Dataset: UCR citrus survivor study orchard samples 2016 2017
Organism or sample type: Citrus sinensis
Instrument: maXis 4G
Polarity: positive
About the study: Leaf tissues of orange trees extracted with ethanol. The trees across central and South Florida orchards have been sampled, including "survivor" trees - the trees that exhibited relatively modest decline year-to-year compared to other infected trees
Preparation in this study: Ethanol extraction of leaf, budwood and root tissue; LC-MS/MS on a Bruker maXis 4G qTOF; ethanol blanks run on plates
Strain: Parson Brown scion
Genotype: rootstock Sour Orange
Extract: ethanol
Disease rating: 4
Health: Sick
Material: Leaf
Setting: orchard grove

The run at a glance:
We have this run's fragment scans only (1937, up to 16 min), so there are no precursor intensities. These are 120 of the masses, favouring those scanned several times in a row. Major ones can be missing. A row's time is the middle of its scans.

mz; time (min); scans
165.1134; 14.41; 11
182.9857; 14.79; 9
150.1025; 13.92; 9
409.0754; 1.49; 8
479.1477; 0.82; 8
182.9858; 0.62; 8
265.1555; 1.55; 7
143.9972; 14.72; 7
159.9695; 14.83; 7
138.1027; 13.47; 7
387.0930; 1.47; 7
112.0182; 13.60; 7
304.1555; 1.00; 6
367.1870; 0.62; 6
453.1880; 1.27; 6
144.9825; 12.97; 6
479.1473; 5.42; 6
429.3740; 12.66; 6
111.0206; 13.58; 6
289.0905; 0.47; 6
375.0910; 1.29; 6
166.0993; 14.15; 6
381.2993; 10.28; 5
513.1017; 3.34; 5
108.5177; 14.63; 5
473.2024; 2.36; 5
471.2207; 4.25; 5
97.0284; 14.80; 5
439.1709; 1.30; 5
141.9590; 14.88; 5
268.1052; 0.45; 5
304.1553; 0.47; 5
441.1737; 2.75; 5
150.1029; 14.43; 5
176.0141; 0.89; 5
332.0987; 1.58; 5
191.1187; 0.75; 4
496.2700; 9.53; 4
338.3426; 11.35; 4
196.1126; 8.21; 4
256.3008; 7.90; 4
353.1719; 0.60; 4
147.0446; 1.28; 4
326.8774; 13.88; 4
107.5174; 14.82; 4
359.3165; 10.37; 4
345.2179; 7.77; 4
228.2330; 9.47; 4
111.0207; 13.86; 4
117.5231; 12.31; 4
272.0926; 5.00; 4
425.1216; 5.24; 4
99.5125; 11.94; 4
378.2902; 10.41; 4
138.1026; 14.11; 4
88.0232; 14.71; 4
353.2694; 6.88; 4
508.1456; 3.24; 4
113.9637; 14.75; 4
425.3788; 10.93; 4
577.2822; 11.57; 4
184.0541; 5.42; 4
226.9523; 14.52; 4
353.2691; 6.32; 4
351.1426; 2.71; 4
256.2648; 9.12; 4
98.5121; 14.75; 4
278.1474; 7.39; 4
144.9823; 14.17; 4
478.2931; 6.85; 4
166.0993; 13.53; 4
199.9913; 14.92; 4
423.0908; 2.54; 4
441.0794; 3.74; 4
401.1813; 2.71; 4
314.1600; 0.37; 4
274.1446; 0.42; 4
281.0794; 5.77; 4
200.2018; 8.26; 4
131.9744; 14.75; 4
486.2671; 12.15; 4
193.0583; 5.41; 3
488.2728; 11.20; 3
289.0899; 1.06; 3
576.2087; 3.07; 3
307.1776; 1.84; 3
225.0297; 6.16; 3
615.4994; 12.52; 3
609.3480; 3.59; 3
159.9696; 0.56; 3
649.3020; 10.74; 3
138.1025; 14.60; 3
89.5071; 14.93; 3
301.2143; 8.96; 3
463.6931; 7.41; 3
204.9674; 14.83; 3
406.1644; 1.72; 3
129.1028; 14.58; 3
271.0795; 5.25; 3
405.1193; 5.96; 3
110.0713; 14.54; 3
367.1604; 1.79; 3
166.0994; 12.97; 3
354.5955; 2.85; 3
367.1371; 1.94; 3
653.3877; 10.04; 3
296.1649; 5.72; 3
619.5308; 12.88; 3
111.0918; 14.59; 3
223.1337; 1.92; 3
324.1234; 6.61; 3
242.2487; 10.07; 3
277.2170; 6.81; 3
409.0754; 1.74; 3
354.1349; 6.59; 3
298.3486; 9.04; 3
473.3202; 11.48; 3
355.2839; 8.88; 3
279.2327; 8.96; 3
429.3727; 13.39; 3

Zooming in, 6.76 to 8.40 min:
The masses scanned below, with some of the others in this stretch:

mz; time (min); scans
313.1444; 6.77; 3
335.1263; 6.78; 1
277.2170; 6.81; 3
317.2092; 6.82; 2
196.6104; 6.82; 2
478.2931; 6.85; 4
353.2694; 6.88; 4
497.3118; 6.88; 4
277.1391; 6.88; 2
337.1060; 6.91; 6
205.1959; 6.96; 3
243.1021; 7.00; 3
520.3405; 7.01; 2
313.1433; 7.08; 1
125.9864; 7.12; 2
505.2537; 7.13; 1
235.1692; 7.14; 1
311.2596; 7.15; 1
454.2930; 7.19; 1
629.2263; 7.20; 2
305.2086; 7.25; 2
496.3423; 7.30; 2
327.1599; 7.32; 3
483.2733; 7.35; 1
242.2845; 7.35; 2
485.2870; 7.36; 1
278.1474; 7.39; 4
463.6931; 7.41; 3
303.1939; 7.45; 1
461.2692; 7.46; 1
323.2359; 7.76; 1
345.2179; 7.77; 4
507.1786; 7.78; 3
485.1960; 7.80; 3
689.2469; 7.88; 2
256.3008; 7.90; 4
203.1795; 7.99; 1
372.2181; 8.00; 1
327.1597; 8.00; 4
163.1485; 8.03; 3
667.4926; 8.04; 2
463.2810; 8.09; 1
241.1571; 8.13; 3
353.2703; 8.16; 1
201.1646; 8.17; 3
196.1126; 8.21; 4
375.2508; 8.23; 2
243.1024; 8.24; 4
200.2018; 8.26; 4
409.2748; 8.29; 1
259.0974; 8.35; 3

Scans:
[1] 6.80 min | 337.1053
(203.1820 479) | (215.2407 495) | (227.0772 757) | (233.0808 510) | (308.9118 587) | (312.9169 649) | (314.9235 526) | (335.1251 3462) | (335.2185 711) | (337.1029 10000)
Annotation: Tentative composition C18H18NaO5+. This ion alone may not settle the call.

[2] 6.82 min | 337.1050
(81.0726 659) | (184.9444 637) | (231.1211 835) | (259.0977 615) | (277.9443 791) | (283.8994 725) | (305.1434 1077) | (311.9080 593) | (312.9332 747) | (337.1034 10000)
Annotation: Tentative composition C18H18NaO5+. This ion alone may not settle the call.

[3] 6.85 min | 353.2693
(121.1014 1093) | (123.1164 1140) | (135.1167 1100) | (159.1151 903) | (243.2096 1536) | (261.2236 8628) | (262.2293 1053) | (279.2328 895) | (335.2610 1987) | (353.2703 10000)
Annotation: The ion is C21H37O4+. This scan alone may not settle the call.

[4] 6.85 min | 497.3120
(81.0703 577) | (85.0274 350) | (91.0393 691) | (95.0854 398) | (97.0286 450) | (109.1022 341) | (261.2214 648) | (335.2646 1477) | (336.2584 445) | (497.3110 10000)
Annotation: Tentative composition C27H45O8+. Confidence 0.56.
Peak assignments:
- 497.3110 = C27H45O8+ precursor
- 261.2214 = C18H29O+
- 109.1022 = C8H13+
- 97.0286 = C5H5O2+
- 95.0854 = C7H11+
- 91.0393 = C3H7O3+
- 85.0274 = C4H5O2+
- 81.0703 = C6H9+

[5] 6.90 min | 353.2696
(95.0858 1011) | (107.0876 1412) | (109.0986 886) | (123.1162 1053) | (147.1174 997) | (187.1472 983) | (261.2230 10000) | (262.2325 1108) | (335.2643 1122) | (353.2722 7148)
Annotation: Fragments with one fitting formula: 147.1174 C11H15+, 95.0858 C7H11+.

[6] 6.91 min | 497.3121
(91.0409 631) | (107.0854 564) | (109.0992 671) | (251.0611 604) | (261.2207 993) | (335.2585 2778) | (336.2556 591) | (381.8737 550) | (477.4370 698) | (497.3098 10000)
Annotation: Tentative composition C27H45O8+.

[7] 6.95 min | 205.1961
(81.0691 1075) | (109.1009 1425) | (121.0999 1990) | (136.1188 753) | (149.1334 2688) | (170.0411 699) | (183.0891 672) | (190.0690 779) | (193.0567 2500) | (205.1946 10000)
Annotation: The ion is C15H25+.

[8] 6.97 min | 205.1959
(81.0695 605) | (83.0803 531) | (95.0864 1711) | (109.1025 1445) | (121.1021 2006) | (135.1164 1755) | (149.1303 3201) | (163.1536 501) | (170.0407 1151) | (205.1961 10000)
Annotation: The ion is C15H25+.

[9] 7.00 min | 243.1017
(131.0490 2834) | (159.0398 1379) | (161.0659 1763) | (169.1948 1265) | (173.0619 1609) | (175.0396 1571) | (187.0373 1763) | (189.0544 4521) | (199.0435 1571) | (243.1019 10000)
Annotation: The ion is C15H15O3+.

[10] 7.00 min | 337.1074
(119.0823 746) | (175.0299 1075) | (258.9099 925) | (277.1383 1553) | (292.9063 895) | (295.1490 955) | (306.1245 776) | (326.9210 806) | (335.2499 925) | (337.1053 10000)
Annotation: Tentative composition C20H17O5+. This ion alone may not settle the call.

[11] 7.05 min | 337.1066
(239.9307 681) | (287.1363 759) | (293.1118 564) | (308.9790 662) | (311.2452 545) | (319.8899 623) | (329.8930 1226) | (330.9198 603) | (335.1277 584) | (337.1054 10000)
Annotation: Tentative composition C18H18NaO5+. This ion alone may not settle the call.

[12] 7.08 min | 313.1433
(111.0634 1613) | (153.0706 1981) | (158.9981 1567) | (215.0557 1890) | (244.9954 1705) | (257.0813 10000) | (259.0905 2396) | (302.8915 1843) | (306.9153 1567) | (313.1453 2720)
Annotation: Tentative composition C19H21O4+. Some main peaks are unassigned, so the spectrum may be mixed.

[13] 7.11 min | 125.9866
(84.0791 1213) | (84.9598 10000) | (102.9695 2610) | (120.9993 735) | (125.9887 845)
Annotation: Tentative composition C3H6Cl2N+. This scan alone may not settle the call. Confidence 0.69.
Peak assignments:
- 84.9598 = CH3Cl2+ loss of C2H3N

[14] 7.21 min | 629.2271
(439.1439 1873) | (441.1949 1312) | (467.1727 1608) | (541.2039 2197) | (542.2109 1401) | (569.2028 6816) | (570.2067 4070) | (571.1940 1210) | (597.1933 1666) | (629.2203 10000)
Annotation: Losses from the precursor: C2H4O2 to 569.2028, C6H10O5 to 467.1727.

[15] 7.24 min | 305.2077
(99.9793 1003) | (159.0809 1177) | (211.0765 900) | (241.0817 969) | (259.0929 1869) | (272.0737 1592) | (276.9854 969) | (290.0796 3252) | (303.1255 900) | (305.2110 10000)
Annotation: No annotation.

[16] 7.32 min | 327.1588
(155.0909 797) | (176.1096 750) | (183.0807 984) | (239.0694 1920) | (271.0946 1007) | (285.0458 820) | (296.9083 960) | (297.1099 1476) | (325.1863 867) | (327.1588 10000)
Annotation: Tentative composition C20H23O4+.

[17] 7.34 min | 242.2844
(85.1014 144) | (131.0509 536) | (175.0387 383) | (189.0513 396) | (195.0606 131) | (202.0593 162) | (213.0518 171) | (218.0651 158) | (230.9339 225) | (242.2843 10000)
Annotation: Tentative composition C16H36N+.

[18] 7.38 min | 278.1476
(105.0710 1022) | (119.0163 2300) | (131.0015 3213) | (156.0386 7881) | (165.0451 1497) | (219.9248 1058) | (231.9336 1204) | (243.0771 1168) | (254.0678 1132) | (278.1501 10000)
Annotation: Not annotated.

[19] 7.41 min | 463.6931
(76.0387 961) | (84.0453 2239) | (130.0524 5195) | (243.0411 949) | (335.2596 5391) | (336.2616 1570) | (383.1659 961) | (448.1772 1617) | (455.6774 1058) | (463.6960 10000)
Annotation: Fragments with one fitting formula: 84.0453 C4H6NO+, 76.0387 C2H6NO2+.

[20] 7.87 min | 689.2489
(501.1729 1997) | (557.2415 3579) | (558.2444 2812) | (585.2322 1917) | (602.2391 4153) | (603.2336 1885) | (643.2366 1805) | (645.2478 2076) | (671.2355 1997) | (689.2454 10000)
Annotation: Losses from the precursor: H2O to 671.2355. Tentative formulas, best first: C32H41N4O11S+ 0.13.

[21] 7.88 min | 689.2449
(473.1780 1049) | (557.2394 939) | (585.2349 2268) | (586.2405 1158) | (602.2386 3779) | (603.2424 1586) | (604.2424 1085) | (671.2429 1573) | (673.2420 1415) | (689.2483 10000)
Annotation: Unassigned.

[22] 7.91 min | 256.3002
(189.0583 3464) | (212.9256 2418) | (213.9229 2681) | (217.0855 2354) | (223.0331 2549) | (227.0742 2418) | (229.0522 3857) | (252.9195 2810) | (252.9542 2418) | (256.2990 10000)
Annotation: Tentative composition C17H38N+. Some main peaks are unassigned, so the spectrum may be mixed.

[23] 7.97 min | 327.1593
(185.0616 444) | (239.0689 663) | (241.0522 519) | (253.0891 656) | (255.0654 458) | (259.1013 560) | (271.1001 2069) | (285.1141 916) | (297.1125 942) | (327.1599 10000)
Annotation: The ion is C20H23O4+. This scan alone may not settle the call.

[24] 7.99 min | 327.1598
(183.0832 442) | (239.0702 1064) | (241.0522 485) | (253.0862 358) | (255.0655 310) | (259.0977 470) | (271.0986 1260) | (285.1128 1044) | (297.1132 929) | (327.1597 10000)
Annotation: C20H23O4+; most likely C20H22O4 as [M+H]+. No structure assigned. Confidence 0.96.
Candidates for C20H22O4 [M+H]+, with the chance of each:
- 22% Dentatin, C=CC(C)(C)c1c2c(c(OC)c3ccc(=O)oc13)C=CC(C)(C)O2
- 17% C=CC(C)(C)c1c(OC)c2c(c3ccc(=O)oc13)OC(C)(C)C=C2
- 61% none of these
Peak assignments:
- 327.1597 = C20H23O4+ precursor
- 297.1132 = C18H17O4+ loss of C2H6
- 285.1128 = C17H17O4+ loss of C3H6
- 259.0977 = C15H15O4+ loss of C5H8
- 255.0655 = C15H11O4+ loss of C5H12
- 253.0862 = C16H13O3+ loss of C4H10O
- 239.0702 = C15H11O3+ loss of C5H12O

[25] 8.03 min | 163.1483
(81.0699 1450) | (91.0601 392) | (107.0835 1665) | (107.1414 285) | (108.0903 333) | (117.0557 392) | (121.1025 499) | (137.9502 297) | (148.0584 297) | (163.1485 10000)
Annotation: Tentative composition C12H19+.

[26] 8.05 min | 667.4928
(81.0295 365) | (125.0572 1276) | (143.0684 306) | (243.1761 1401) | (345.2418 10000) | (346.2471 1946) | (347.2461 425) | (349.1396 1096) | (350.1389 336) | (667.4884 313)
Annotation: Tentative composition C40H68NaO6+. Confidence 0.57.
Peak assignments:
- 667.4884 = C40H68NaO6+ precursor
- 243.1761 = C17H23O+
- 125.0572 = C5H10NaO2+

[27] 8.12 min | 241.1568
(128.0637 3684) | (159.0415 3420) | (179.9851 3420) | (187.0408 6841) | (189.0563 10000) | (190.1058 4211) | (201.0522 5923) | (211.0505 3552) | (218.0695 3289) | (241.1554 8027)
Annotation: The ion is C15H22NaO+. This ion alone may not settle the call. Some main peaks are unassigned, so the spectrum may be mixed.

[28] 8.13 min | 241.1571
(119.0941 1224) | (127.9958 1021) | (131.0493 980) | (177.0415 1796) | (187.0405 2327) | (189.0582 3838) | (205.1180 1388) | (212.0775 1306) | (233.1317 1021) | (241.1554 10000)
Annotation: The ion is C15H22NaO+. This ion alone may not settle the call. Some main peaks are unassigned, so the spectrum may be mixed.

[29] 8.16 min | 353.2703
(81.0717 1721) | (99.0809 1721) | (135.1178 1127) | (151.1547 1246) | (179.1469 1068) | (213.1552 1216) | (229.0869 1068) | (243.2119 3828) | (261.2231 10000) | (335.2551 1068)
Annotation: Fragments with one fitting formula: 135.1178 C10H15+. Tentative formulas, best first: C21H37O4+ 0.37.

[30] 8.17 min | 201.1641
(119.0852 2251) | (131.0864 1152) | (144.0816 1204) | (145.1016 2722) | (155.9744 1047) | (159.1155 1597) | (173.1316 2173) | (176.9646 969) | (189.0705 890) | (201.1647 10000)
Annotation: The ion is C15H21+.

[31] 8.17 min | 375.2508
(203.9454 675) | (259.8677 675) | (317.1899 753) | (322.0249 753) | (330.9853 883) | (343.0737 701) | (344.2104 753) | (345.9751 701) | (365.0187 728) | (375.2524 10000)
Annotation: Tentative composition C21H36NaO4+. This ion alone may not settle the call.

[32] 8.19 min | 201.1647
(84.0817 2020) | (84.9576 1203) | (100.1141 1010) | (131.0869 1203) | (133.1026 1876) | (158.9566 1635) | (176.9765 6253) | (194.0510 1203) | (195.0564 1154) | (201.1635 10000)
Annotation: Losses from the precursor: C5H8 to 133.1026.

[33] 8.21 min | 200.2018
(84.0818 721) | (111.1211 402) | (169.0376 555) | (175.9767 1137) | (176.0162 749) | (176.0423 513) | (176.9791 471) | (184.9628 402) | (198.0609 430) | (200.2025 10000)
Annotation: Tentative composition C12H26NO+. This scan alone may not settle the call.

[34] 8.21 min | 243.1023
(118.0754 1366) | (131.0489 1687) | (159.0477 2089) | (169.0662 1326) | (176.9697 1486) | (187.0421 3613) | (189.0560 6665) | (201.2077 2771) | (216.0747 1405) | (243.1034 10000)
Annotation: Tentative composition C15H15O3+.

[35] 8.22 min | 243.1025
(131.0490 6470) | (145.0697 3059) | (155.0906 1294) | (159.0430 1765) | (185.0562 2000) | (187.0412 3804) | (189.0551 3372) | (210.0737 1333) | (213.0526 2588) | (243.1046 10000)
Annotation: Losses from the precursor: C4H8 to 187.0412.

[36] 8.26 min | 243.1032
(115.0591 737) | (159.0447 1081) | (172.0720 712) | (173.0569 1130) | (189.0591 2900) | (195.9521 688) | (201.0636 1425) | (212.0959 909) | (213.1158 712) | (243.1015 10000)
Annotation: The ion is C15H15O3+. This scan alone may not settle the call.

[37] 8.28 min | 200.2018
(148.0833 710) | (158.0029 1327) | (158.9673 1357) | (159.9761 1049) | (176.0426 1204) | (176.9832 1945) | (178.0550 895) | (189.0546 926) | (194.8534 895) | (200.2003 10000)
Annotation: Tentative composition C12H26NO+. This scan alone may not settle the call.

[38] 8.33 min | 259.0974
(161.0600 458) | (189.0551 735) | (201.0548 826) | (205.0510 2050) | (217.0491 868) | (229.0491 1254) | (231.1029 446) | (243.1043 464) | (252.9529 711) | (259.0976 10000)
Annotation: C15H15O4+; most likely C15H14O4 as [M+H]+. No structure assigned. Confidence 0.79.
Peak assignments:
- 259.0976 = C15H15O4+ precursor
- 231.1029 = C14H15O3+ loss of CO
- 229.0491 = C13H9O4+ loss of C2H6
- 217.0491 = C12H9O4+ loss of C3H6
- 205.0510 = C11H9O4+ loss of C4H6
- 201.0548 = C12H9O3+ loss of C3H6O
- 189.0551 = C11H9O3+ loss of C4H6O
- 161.0600 = C10H9O2+ loss of C5H6O2

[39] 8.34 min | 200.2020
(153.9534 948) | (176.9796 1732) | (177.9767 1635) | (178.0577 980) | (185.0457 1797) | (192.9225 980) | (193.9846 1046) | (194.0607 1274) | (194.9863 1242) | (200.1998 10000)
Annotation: Tentative composition C12H26NO+. This scan alone may not settle the call.

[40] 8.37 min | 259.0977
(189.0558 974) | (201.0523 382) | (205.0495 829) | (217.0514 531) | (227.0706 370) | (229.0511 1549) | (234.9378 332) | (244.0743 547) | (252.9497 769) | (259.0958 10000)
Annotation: Tentative composition C15H15O4+.

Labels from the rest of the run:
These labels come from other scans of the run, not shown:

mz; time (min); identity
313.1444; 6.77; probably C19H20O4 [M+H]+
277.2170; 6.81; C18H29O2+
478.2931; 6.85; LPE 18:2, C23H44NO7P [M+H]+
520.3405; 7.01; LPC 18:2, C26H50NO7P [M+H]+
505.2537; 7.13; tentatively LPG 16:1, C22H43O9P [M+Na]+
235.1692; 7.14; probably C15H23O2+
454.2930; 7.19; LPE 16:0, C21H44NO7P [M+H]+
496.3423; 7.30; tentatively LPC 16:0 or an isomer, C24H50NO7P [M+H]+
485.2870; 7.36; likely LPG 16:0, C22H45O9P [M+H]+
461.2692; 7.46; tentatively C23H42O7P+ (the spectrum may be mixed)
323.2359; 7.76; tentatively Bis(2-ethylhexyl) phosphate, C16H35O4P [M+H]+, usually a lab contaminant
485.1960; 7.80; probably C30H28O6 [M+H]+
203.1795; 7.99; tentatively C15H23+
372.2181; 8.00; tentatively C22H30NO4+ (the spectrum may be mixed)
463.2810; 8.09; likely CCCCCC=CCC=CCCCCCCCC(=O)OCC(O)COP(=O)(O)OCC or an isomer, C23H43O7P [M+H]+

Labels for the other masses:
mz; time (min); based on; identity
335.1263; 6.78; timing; probably [M+Na]+ of the molecule that gives 313.1444 (C19H20O4)
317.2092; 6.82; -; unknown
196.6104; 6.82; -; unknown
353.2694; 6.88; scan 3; probably C21H37O4+
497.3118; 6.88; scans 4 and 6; tentatively C27H45O8+
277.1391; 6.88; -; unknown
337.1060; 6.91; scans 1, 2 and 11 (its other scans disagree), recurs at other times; tentatively C18H18NaO5+ (perhaps background, or a peak's tail)
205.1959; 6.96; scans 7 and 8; probably C15H25+
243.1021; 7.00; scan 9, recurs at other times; probably C15H15O3+ (perhaps background, or a peak's tail)
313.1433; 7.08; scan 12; tentatively C19H21O4+ (the spectrum may be mixed)
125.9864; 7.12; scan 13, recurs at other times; tentatively C3H6Cl2N+ (perhaps background, or a peak's tail)
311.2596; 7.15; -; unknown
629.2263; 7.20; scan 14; unknown
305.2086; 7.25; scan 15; unknown
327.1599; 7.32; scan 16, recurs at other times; tentatively C20H23O4+ (perhaps background, or a peak's tail)
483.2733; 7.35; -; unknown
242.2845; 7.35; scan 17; tentatively C16H36N+
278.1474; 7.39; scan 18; unknown
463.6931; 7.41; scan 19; unknown
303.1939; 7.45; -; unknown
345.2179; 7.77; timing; probably [M+Na]+ of the molecule that gives 323.2359 (tentatively Bis(2-ethylhexyl) phosphate), usually a lab contaminant
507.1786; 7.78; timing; probably [M+Na]+ of the molecule that gives 485.1960 (C30H28O6)
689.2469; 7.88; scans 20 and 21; unknown
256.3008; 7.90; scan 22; tentatively C17H38N+ (the spectrum may be mixed)
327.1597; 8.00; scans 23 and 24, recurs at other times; probably C20H22O4 [M+H]+ (perhaps background, or a peak's tail)
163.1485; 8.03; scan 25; tentatively C12H19+
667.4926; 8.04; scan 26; tentatively C40H68NaO6+
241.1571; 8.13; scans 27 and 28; probably C15H22NaO+ (the spectrum may be mixed)
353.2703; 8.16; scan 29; unknown
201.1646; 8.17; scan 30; probably C15H21+
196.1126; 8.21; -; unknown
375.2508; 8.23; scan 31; tentatively C21H36NaO4+
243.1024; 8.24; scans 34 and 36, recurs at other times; tentatively C15H15O3+ (perhaps background, or a peak's tail)
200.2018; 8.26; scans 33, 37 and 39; tentatively C12H26NO+
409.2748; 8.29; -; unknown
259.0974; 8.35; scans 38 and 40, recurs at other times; probably C15H14O4 [M+H]+ (perhaps background, or a peak's tail)

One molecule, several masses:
- At 6.77 min, 2 masses probably come from one molecule, C19H20O4: 313.1444 [M+H]+ and 335.1263 [M+Na]+.
- At 7.76 min, 2 masses probably come from one molecule, tentatively Bis(2-ethylhexyl) phosphate (C16H35O4P), usually a lab contaminant: 323.2359 [M+H]+ and 345.2179 [M+Na]+.
- At 7.80 min, 2 masses probably come from one molecule, C30H28O6: 485.1960 [M+H]+ and 507.1786 [M+Na]+.